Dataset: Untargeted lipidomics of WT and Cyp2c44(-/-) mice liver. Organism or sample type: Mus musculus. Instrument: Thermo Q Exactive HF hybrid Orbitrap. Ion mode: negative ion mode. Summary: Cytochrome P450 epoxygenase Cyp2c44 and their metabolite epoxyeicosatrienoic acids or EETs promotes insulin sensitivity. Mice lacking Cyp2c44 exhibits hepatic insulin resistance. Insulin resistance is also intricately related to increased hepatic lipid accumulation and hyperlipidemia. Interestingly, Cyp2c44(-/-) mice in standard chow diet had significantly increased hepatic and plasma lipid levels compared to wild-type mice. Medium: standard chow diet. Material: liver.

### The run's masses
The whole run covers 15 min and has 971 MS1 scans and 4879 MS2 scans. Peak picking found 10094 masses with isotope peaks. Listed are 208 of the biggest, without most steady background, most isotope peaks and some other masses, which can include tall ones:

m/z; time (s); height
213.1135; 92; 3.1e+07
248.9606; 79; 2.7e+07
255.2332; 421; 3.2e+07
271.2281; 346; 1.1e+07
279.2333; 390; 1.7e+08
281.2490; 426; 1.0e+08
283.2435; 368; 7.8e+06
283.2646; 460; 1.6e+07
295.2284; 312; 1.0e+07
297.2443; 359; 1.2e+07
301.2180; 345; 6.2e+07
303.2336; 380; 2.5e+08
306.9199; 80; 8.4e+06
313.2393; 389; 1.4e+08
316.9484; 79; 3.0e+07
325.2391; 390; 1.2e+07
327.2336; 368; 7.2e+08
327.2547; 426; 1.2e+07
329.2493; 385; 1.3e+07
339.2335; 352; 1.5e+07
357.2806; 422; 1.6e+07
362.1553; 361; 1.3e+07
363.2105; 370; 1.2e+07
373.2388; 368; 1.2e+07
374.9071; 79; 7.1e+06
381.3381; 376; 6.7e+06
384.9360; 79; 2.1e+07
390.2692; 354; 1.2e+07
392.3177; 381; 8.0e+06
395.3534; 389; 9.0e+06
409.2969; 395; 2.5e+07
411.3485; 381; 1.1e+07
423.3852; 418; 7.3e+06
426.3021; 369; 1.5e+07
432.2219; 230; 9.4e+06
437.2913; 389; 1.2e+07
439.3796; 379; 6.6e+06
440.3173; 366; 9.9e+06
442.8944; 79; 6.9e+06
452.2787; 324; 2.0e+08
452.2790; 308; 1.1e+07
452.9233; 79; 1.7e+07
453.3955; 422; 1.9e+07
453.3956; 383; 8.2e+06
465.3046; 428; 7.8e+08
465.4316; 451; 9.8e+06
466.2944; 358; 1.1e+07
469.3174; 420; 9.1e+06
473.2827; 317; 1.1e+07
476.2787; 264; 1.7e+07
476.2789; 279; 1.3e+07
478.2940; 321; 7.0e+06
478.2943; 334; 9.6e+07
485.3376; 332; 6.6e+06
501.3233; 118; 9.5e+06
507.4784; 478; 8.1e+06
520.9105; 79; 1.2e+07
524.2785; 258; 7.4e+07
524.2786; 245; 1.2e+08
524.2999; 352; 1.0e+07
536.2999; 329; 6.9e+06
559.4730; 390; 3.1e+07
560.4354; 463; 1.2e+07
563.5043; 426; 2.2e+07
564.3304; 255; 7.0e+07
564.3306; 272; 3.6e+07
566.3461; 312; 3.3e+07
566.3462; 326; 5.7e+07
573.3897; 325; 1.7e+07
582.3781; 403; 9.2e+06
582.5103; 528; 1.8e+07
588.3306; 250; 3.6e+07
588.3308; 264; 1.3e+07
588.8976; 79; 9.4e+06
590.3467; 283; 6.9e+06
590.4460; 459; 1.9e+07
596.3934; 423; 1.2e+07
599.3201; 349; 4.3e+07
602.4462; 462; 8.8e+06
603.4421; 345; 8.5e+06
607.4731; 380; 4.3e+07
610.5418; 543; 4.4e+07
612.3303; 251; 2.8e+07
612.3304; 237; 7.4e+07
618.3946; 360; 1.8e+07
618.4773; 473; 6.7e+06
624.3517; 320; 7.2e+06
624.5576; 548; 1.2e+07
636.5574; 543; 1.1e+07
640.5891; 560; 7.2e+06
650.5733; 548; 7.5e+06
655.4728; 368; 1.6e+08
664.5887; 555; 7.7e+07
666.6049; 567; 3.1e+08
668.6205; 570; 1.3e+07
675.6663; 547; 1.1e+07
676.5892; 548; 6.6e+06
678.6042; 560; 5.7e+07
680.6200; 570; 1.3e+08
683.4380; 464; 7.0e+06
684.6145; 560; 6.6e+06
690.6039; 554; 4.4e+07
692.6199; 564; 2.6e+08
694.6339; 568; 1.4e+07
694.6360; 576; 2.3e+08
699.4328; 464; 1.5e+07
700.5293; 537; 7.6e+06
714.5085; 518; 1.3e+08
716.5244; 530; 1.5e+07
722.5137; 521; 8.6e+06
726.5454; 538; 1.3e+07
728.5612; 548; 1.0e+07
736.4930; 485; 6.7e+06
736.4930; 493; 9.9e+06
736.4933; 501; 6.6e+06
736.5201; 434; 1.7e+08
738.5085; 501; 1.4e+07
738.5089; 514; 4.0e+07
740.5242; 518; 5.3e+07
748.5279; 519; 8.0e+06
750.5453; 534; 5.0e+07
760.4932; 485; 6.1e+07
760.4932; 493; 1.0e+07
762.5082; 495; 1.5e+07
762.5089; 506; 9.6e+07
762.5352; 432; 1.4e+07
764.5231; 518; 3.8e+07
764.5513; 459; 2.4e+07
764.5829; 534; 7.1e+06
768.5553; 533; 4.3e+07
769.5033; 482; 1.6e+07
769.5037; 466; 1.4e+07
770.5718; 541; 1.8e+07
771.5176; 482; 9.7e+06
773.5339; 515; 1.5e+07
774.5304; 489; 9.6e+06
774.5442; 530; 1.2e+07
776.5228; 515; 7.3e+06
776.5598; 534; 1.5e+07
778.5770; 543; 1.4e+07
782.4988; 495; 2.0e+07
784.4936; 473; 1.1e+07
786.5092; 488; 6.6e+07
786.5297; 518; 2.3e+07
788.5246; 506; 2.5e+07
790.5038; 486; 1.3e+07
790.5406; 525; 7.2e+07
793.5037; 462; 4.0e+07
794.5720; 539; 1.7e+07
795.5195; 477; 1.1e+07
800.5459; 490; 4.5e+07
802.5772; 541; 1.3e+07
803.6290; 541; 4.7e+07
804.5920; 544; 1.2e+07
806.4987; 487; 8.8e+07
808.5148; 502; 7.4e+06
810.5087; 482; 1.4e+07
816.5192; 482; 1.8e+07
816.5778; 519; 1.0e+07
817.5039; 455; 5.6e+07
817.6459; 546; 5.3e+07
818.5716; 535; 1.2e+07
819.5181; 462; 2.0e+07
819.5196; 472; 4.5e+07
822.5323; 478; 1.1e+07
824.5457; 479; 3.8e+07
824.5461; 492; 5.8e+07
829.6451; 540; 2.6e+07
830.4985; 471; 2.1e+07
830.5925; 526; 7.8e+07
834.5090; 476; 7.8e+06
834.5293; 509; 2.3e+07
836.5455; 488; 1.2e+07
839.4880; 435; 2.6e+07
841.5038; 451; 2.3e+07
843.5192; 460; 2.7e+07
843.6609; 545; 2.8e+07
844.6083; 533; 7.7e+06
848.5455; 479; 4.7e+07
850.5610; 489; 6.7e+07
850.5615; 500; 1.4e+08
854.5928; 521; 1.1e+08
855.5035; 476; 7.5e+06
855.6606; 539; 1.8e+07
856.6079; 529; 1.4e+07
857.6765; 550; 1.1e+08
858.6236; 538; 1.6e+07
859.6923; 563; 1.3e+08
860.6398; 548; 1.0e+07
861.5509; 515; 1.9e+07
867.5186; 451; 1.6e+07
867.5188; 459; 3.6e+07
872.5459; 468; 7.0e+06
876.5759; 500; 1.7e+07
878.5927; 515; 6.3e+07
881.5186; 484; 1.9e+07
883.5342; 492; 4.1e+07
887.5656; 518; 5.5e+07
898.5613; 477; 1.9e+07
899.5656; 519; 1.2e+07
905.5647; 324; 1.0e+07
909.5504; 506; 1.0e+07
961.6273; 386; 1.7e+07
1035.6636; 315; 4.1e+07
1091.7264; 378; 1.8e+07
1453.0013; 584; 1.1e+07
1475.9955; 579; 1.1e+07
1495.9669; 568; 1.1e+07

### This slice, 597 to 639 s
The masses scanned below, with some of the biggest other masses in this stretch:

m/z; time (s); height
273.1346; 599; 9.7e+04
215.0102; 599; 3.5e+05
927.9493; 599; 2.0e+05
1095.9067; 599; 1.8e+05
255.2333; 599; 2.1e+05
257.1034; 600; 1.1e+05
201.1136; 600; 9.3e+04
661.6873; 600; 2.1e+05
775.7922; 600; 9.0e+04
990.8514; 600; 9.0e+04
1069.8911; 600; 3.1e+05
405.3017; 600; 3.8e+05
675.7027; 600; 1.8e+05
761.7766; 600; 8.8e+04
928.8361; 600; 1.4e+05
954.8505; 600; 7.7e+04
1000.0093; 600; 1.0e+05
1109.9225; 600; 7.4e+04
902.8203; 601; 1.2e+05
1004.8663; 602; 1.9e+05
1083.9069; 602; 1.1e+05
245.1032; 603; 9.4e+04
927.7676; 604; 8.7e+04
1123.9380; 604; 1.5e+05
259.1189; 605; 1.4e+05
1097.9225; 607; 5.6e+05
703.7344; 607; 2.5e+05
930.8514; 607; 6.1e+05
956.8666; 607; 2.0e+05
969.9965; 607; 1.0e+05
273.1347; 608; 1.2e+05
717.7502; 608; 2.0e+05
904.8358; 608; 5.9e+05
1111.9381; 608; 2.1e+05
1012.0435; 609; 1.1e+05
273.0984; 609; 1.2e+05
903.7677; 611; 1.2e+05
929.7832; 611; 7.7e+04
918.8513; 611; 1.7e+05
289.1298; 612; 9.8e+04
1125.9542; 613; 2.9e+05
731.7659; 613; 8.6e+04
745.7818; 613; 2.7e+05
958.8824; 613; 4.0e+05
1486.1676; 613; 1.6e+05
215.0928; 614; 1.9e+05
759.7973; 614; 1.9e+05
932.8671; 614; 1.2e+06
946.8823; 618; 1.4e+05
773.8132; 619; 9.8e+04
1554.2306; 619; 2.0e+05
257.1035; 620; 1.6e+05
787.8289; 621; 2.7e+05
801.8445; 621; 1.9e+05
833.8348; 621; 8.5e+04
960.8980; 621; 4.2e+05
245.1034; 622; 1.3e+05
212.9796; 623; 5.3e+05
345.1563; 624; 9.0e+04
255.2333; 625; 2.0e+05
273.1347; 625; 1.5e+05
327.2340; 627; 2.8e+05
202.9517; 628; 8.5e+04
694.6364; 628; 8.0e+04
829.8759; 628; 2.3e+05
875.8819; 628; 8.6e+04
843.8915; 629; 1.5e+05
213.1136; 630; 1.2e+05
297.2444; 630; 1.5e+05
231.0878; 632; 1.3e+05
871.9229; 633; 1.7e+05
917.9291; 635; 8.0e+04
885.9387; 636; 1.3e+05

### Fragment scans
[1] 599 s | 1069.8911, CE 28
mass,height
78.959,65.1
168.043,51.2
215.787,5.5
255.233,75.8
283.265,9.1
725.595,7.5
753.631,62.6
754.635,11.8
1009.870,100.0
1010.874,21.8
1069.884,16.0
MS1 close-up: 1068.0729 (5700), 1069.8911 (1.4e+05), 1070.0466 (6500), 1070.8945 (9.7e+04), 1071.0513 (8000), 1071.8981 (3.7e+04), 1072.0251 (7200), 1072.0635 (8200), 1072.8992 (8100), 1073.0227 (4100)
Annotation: Tentative composition C62H122N2O9P-. Estimated probability 0.50.
Peak formulas, by exact mass:
78.959: O3P-
168.043: C4H11NO4P-
255.233: C16H31O2-
283.265: C18H35O2-
753.631: C44H86N2O5P-
1009.870: C60H118N2O7P- (C2H4O2 lost)
1069.884: C62H122N2O9P- (precursor)
Possible structures for C61H122N2O7P [M+HCOO]- (probability):
CCCCCCCCCCCCCC=CC(OC(=O)CCCCCCCCCCCCCCC)C(COP(=O)(O)OCC[N+](C)(C)C)NC(=O)CCCCCCCCCCCCCCCCCCCCC (0.07)
CCCCCCCCCCCC=CC(OC(=O)CCCCCCCCCCCCCCC)C(COP(=O)(O)OCC[N+](C)(C)C)NC(=O)CCCCCCCCCCCCCCCCCCCCCCC (0.05)
something else (0.88)

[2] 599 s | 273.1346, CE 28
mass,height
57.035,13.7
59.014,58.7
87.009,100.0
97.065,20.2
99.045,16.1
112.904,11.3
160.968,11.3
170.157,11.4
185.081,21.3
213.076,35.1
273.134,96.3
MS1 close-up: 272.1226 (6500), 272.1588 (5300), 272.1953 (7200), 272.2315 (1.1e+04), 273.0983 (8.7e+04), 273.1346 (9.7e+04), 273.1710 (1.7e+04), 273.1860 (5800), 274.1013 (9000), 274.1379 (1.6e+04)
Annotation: Composition C13H21O6-; not identified further. Estimated probability 1.00.
Peak formulas, by exact mass:
57.035: C3H5O-
59.014: C2H3O2-
87.009: C3H3O3- (C10H18O3 lost)
97.065: C6H9O- (C7H12O5 lost)
99.045: C5H7O2- (C8H14O4 lost)
185.081: C9H13O4- (C4H8O2 lost)
273.134: C13H21O6- (precursor)

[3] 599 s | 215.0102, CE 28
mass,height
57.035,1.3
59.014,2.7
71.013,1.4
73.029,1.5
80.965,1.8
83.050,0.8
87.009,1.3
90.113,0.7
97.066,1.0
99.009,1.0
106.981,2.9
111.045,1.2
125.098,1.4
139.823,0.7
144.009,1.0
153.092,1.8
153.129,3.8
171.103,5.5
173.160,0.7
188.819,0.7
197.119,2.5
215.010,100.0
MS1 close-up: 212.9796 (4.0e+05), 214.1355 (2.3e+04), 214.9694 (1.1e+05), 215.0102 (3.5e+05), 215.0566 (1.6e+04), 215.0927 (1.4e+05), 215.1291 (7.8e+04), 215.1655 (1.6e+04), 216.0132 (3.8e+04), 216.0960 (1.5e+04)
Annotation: Tentative composition C10H3N2O4-. This spectrum alone may not be enough to confirm it. The spectrum may be mixed.

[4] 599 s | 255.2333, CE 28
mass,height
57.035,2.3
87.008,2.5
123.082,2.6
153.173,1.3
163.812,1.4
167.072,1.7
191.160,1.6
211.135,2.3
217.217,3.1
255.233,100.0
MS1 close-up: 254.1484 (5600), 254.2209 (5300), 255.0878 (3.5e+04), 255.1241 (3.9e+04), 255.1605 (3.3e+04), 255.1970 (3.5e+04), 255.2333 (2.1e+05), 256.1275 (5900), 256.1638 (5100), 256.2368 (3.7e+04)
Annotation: Composition C16H31O2-; not identified further. Possibly formed in the source.

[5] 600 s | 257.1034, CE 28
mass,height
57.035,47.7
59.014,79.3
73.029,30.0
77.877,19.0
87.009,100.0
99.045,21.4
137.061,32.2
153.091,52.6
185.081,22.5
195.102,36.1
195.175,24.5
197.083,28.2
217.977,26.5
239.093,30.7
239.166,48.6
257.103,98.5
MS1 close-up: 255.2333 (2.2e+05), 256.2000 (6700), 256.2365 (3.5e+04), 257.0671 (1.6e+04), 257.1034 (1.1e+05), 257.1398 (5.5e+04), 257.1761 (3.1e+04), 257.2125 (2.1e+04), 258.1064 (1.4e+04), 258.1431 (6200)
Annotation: Composition C12H17O6-; not identified further. Estimated probability 0.99.
Peak formulas, by exact mass:
57.035: C3H5O-
59.014: C2H3O2- (C10H14O4 lost)
87.009: C3H3O3- (C9H14O3 lost)
99.045: C5H7O2- (C7H10O4 lost)
137.061: C8H9O2- (C4H8O4 lost)
153.091: C9H13O2- (C3H4O4 lost)
195.102: C11H15O3- (CH2O3 lost)
197.083: C10H13O4- (C2H4O2 lost)
239.093: C12H15O5- (H2O lost)
257.103: C12H17O6- (precursor)

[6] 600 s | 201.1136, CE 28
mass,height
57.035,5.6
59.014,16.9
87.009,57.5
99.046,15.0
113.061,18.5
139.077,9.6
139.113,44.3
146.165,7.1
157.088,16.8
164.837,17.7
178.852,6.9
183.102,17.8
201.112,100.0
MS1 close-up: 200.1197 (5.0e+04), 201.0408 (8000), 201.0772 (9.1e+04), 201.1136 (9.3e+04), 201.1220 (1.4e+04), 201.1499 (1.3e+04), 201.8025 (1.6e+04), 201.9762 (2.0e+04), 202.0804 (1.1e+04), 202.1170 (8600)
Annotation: Composition C10H17O4-; not identified further. Estimated probability 1.00.
Peak formulas, by exact mass:
57.035: C3H5O- (C7H12O3 lost)
59.014: C2H3O2- (C8H14O2 lost)
87.009: C3H3O3- (C7H14O lost)
99.046: C5H7O2- (C5H10O2 lost)
113.061: C6H9O2- (C4H8O2 lost)
139.077: C8H11O2- (C2H6O2 lost)
139.113: C9H15O- (CH2O3 lost)
157.088: C8H13O3- (C2H4O lost)
201.112: C10H17O4- (precursor)

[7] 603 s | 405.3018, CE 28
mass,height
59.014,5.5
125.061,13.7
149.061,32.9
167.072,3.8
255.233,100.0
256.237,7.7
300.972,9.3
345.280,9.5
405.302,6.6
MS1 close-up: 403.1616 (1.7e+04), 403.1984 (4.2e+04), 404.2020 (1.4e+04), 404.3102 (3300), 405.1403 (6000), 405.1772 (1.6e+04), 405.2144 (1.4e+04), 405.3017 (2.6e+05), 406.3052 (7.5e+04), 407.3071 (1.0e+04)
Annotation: Composition C25H41O4-; not identified further. Estimated probability 0.99.
Peak formulas, by exact mass:
59.014: C2H3O2-
125.061: C7H9O2-
149.061: C9H9O2-
255.233: C16H31O2- (C9H10O2 lost)
345.280: C23H37O2- (C2H4O2 lost)
405.302: C25H41O4- (precursor)

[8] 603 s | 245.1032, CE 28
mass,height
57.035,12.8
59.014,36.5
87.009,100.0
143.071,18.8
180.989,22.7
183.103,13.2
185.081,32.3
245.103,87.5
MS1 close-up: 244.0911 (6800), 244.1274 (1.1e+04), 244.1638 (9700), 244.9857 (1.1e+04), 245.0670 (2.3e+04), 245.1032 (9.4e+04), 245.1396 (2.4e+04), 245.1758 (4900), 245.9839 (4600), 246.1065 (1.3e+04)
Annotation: Composition C11H17O6-; not identified further. Estimated probability 1.00.
Peak formulas, by exact mass:
57.035: C3H5O- (C8H12O5 lost)
59.014: C2H3O2- (C9H14O4 lost)
87.009: C3H3O3- (C8H14O3 lost)
143.071: C7H11O3- (C4H6O3 lost)
183.103: C10H15O3- (CH2O3 lost)
185.081: C9H13O4- (C2H4O2 lost)
245.103: C11H17O6- (precursor)

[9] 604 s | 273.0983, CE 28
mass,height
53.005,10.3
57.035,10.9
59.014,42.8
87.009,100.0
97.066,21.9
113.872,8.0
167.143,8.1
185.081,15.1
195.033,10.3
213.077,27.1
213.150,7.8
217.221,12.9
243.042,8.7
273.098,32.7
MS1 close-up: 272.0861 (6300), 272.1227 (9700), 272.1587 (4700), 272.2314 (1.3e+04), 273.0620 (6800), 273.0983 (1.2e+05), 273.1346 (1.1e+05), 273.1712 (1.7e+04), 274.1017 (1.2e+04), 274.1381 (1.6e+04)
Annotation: Composition C12H17O7-; not identified further. Estimated probability 0.99.
Peak formulas, by exact mass:
57.035: C3H5O-
59.014: C2H3O2-
87.009: C3H3O3- (C9H14O4 lost)
97.066: C6H9O- (C6H8O6 lost)
213.077: C10H13O5- (C2H4O2 lost)
273.098: C12H17O7- (precursor)

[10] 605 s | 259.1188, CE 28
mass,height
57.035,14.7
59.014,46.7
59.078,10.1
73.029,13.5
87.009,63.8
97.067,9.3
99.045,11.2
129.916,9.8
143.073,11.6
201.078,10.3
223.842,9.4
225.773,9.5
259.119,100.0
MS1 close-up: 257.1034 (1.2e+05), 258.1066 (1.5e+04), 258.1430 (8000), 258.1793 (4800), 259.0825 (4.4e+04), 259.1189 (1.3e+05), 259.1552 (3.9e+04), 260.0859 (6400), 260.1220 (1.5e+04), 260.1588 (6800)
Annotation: Composition C12H19O6-; not identified further. Estimated probability 1.00.
Peak formulas, by exact mass:
57.035: C3H5O-
59.014: C2H3O2-
73.029: C3H5O2- (C9H14O4 lost)
87.009: C3H3O3- (C9H16O3 lost)
97.067: C6H9O- (C6H10O5 lost)
99.045: C5H7O2- (C7H12O4 lost)
143.073: C7H11O3- (C5H8O3 lost)
201.078: C9H13O5- (C3H6O lost)
259.119: C12H19O6- (precursor)

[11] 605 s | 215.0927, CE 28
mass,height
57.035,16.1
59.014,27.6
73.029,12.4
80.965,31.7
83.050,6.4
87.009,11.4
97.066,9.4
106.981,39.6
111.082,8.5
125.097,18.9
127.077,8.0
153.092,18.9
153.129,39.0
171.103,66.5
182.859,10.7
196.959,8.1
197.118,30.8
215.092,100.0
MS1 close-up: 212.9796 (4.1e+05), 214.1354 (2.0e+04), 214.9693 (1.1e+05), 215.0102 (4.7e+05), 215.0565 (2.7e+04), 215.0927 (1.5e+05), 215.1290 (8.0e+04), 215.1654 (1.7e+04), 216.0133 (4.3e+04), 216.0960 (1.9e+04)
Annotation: Composition C10H15O5-; not identified further. Estimated probability 1.00.
Peak formulas, by exact mass:
57.035: C3H5O- (C7H10O4 lost)
59.014: C2H3O2- (C8H12O3 lost)
73.029: C3H5O2- (C7H10O3 lost)
83.050: C5H7O- (C5H8O4 lost)
87.009: C3H3O3- (C7H12O2 lost)
97.066: C6H9O- (C4H6O4 lost)
111.082: C7H11O- (C3H4O4 lost)
125.097: C8H13O- (C2H2O4 lost)
127.077: C7H11O2- (C3H4O3 lost)
153.092: C9H13O2- (CH2O3 lost)
171.103: C9H15O3- (CO2 lost)
215.092: C10H15O5- (precursor)

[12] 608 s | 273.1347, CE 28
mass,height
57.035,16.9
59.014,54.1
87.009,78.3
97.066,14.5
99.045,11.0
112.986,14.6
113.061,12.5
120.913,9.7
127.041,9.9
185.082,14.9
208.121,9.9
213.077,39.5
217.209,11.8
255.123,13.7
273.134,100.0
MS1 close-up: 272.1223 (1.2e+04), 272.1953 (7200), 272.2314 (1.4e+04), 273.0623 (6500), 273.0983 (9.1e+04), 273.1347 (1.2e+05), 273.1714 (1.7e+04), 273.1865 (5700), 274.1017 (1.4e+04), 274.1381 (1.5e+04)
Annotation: Composition C13H21O6-; not identified further. Estimated probability 1.00.
Peak formulas, by exact mass:
57.035: C3H5O-
59.014: C2H3O2-
87.009: C3H3O3- (C10H18O3 lost)
97.066: C6H9O- (C7H12O5 lost)
99.045: C5H7O2- (C8H14O4 lost)
113.061: C6H9O2- (C7H12O4 lost)
127.041: C6H7O3- (C7H14O3 lost)
185.082: C9H13O4- (C4H8O2 lost)
213.077: C10H13O5- (C3H8O lost)
273.134: C13H21O6- (precursor)

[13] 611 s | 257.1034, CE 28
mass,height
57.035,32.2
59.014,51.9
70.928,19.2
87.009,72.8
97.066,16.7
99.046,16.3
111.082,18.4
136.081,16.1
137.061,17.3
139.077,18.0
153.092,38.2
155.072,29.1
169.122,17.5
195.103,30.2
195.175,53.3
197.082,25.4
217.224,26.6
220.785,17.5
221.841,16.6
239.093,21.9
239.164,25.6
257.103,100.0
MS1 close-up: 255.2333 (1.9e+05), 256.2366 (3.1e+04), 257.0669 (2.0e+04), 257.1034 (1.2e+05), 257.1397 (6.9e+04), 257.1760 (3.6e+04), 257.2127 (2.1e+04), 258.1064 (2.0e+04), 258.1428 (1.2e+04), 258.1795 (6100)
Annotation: Composition C12H17O6-; not identified further. Estimated probability 0.99.
Peak formulas, by exact mass:
57.035: C3H5O-
59.014: C2H3O2- (C10H14O4 lost)
87.009: C3H3O3- (C9H14O3 lost)
97.066: C6H9O- (C6H8O5 lost)
99.046: C5H7O2- (C7H10O4 lost)
111.082: C7H11O- (C5H6O5 lost)
137.061: C8H9O2- (C4H8O4 lost)
139.077: C8H11O2- (C4H6O4 lost)
153.092: C9H13O2- (C3H4O4 lost)
155.072: C8H11O3- (C4H6O3 lost)
195.103: C11H15O3- (CH2O3 lost)
197.082: C10H13O4- (C2H4O2 lost)
239.093: C12H15O5- (H2O lost)
257.103: C12H17O6- (precursor)

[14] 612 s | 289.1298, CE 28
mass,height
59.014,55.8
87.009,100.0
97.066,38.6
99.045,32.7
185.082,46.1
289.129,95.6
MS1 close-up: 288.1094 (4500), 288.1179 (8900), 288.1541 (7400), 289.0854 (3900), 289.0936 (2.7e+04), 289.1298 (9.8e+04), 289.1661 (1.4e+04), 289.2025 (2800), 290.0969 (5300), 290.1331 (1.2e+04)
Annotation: Tentative composition C13H21O7-. Estimated probability 0.78.
Peak formulas, by exact mass:
59.014: C2H3O2-
87.009: C3H3O3-
97.066: C6H9O- (C7H12O6 lost)
99.045: C5H7O2- (C8H14O5 lost)
185.082: C9H13O4- (C4H8O3 lost)
289.129: C13H21O7- (precursor)

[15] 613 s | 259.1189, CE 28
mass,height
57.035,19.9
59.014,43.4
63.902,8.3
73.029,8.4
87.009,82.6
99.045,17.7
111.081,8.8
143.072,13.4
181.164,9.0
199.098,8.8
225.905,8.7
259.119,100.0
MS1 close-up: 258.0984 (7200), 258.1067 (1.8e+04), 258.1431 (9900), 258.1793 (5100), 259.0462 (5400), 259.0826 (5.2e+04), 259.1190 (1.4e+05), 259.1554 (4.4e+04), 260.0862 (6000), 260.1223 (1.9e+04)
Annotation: Composition C12H19O6-; not identified further. Estimated probability 1.00.
Peak formulas, by exact mass:
57.035: C3H5O-
59.014: C2H3O2-
73.029: C3H5O2- (C9H14O4 lost)
87.009: C3H3O3- (C9H16O3 lost)
99.045: C5H7O2- (C7H12O4 lost)
111.081: C7H11O- (C5H8O5 lost)
143.072: C7H11O3- (C5H8O3 lost)
199.098: C10H15O4- (C2H4O2 lost)
259.119: C12H19O6- (precursor)

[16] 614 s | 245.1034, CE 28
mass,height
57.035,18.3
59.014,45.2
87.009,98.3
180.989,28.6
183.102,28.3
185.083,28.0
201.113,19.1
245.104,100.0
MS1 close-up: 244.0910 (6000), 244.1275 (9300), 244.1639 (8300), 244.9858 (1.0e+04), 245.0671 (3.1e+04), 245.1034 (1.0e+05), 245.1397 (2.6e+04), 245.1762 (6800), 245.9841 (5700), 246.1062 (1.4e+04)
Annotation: Composition C11H17O6-; not identified further. Estimated probability 1.00.
Peak formulas, by exact mass:
57.035: C3H5O- (C8H12O5 lost)
59.014: C2H3O2- (C9H14O4 lost)
87.009: C3H3O3- (C8H14O3 lost)
183.102: C10H15O3- (CH2O3 lost)
185.083: C9H13O4- (C2H4O2 lost)
201.113: C10H17O4- (CO2 lost)
245.104: C11H17O6- (precursor)

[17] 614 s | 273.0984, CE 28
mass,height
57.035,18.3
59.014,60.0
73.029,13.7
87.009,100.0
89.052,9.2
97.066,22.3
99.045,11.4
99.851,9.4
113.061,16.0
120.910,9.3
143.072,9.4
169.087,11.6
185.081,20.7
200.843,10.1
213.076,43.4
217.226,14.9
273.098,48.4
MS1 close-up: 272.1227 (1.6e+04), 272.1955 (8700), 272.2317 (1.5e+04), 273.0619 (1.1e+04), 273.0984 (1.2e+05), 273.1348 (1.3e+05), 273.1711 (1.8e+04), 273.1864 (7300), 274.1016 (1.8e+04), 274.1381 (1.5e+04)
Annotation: Composition C12H17O7-; not identified further. Estimated probability 0.99.
Peak formulas, by exact mass:
57.035: C3H5O-
59.014: C2H3O2-
73.029: C3H5O2-
87.009: C3H3O3- (C9H14O4 lost)
97.066: C6H9O- (C6H8O6 lost)
99.045: C5H7O2- (C7H10O5 lost)
113.061: C6H9O2- (C6H8O5 lost)
143.072: C7H11O3- (C5H6O4 lost)
169.087: C9H13O3- (C3H4O4 lost)
185.081: C9H13O4- (C3H4O3 lost)
213.076: C10H13O5- (C2H4O2 lost)
273.098: C12H17O7- (precursor)

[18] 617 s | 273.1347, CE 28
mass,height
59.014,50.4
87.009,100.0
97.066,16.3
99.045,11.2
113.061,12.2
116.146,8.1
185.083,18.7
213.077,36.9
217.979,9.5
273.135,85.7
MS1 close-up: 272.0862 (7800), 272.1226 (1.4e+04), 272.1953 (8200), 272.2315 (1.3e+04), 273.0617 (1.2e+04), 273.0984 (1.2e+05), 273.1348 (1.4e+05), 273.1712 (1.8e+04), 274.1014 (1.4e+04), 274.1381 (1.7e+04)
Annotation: Composition C13H21O6-; not identified further. Estimated probability 0.98.
Peak formulas, by exact mass:
59.014: C2H3O2-
87.009: C3H3O3- (C10H18O3 lost)
97.066: C6H9O- (C7H12O5 lost)
99.045: C5H7O2- (C8H14O4 lost)
113.061: C6H9O2- (C7H12O4 lost)
185.083: C9H13O4- (C4H8O2 lost)
213.077: C10H13O5- (C3H8O lost)
273.135: C13H21O6- (precursor)

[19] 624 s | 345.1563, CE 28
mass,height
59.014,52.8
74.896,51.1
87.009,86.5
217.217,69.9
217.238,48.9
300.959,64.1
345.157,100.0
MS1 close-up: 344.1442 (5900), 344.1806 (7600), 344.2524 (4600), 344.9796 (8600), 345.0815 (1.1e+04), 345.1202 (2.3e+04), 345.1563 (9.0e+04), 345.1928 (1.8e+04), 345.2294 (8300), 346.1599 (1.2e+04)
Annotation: Tentative composition C16H25O8-. This scan alone may not settle the call.

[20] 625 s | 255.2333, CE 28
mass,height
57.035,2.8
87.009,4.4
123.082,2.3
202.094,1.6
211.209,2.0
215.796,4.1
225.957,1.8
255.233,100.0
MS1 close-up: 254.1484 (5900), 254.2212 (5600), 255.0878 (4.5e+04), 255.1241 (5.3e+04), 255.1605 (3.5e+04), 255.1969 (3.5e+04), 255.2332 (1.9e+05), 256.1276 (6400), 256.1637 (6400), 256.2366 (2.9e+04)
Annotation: Tentative composition C16H31O2-.

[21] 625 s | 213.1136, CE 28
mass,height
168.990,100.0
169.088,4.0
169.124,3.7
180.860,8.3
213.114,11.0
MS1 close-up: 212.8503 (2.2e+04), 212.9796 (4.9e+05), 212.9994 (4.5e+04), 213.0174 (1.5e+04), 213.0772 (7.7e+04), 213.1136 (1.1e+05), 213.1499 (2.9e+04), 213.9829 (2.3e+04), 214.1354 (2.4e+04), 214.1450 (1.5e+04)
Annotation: Tentative composition C11H17O4-. This ion alone may not settle the call. Much of the strong signal is not assigned to this ion. The spectrum may be mixed.

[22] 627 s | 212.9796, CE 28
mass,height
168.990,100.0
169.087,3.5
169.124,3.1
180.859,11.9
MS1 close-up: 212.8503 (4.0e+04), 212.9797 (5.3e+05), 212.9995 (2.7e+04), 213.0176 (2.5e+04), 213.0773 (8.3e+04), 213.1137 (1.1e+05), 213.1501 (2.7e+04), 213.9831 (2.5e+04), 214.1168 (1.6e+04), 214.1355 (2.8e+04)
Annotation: Tentatively PFBA, O=C(O)C(F)(F)C(F)(F)C(F)(F)F (C4HF7O2, [M-H]-). Estimated probability 0.58. Class: Alkyl halides.
Peak formulas, by exact mass:
168.990: C3F7- (CO2 lost)
Possible structures for C4HF7O2 [M-H]- (probability):
PFBA, O=C(O)C(F)(F)C(F)(F)C(F)(F)F (0.58)
something else (0.42)

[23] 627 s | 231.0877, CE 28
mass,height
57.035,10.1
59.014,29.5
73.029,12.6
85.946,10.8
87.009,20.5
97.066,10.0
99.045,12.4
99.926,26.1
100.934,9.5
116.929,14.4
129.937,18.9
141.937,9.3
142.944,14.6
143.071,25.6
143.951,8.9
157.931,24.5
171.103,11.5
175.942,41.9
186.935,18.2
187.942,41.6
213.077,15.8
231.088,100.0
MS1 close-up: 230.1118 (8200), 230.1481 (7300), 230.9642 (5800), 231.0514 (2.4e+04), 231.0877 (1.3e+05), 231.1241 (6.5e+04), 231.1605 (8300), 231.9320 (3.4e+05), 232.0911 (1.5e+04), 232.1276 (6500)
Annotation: Tentative composition C10H15O6-. This spectrum alone may not be enough to confirm it.

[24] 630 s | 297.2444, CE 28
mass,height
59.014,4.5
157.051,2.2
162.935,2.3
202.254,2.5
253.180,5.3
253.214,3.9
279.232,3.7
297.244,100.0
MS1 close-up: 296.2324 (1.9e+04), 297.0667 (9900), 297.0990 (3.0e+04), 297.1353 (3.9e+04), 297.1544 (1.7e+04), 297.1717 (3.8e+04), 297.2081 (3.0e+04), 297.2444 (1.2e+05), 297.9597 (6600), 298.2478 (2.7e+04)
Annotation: Composition C18H33O3-; not identified further. The spectrum may be mixed.

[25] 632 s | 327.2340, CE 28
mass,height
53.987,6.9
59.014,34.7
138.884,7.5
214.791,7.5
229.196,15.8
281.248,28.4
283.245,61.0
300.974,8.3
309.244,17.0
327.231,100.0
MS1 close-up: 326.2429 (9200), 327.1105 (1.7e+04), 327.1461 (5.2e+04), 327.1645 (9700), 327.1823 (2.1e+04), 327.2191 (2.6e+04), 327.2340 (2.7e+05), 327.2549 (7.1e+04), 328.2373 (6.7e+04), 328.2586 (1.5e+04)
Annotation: Precursor loses CO2 to 283.245. Small ions: 59.014 C2H3O2-.

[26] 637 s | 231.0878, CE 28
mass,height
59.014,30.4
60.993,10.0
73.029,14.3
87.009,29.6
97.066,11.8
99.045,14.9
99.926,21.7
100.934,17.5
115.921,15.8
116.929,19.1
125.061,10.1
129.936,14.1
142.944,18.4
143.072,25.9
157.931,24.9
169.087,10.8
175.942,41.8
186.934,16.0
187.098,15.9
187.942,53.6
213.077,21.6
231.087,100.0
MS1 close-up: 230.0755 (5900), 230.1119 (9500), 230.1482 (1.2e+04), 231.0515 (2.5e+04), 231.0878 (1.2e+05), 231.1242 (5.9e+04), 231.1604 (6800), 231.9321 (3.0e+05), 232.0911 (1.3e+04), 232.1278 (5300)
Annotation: Composition C10H15O6-; not identified further.

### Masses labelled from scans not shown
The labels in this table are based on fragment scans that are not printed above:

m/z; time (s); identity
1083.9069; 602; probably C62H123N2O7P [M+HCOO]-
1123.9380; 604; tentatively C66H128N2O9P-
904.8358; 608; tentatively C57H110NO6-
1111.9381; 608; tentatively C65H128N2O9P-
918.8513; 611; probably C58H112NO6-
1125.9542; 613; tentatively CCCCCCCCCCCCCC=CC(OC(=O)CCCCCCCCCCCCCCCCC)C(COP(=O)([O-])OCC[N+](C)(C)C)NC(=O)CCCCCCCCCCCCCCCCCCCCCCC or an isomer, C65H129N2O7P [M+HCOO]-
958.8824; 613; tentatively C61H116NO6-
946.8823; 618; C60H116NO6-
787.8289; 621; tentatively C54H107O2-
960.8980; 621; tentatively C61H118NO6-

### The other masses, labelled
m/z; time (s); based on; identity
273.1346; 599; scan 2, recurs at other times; C13H21O6- (perhaps background, or a peak's tail)
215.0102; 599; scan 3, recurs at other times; tentatively C10H3N2O4- (the spectrum may be mixed) (perhaps background, or a peak's tail)
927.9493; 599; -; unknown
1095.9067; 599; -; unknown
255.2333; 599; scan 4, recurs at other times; probably C16H31O2- (perhaps background, or a peak's tail)
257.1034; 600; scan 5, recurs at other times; C12H17O6- (perhaps background, or a peak's tail)
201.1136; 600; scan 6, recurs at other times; C10H17O4- (perhaps background, or a peak's tail)
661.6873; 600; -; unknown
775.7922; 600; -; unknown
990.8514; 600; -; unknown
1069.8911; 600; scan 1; tentatively C62H122N2O9P-
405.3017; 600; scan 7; C25H41O4-
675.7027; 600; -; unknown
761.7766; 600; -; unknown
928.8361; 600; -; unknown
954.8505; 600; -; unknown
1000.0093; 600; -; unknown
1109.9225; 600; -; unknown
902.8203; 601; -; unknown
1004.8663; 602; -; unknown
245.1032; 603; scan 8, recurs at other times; C11H17O6- (perhaps background, or a peak's tail)
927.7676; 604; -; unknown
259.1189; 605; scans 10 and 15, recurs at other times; C12H19O6- (perhaps background, or a peak's tail)
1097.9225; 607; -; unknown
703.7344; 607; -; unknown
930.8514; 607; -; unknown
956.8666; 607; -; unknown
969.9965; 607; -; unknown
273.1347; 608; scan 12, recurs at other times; C13H21O6- (perhaps background, or a peak's tail)
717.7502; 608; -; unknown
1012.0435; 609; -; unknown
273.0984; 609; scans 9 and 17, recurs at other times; C12H17O7- (perhaps background, or a peak's tail)
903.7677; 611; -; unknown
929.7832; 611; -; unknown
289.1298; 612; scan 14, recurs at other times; tentatively C13H21O7- (perhaps background, or a peak's tail)
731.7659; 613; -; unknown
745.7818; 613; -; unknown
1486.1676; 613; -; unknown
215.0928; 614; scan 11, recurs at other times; C10H15O5- (perhaps background, or a peak's tail)
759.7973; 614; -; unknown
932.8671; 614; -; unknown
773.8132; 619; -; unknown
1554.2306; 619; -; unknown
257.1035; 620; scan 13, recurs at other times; C12H17O6- (perhaps background, or a peak's tail)
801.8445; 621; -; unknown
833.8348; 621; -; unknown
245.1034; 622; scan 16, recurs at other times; C11H17O6- (perhaps background, or a peak's tail)
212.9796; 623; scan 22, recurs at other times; tentatively PFBA, C4HF7O2 [M-H]-, usually a lab contaminant (perhaps background, or a peak's tail)
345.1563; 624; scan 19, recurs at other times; tentatively C16H25O8- (perhaps background, or a peak's tail)
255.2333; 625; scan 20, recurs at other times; tentatively C16H31O2- (perhaps background, or a peak's tail)
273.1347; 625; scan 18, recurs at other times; C13H21O6- (perhaps background, or a peak's tail)
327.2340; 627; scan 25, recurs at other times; unknown (perhaps background, or a peak's tail)
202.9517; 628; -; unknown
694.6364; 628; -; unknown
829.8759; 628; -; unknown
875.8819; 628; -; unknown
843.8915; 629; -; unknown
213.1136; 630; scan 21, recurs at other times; tentatively C11H17O4- (the spectrum may be mixed) (perhaps background, or a peak's tail)
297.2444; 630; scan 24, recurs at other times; probably C18H33O3- (the spectrum may be mixed) (perhaps background, or a peak's tail)
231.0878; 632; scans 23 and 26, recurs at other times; tentatively C10H15O6- (perhaps background, or a peak's tail)
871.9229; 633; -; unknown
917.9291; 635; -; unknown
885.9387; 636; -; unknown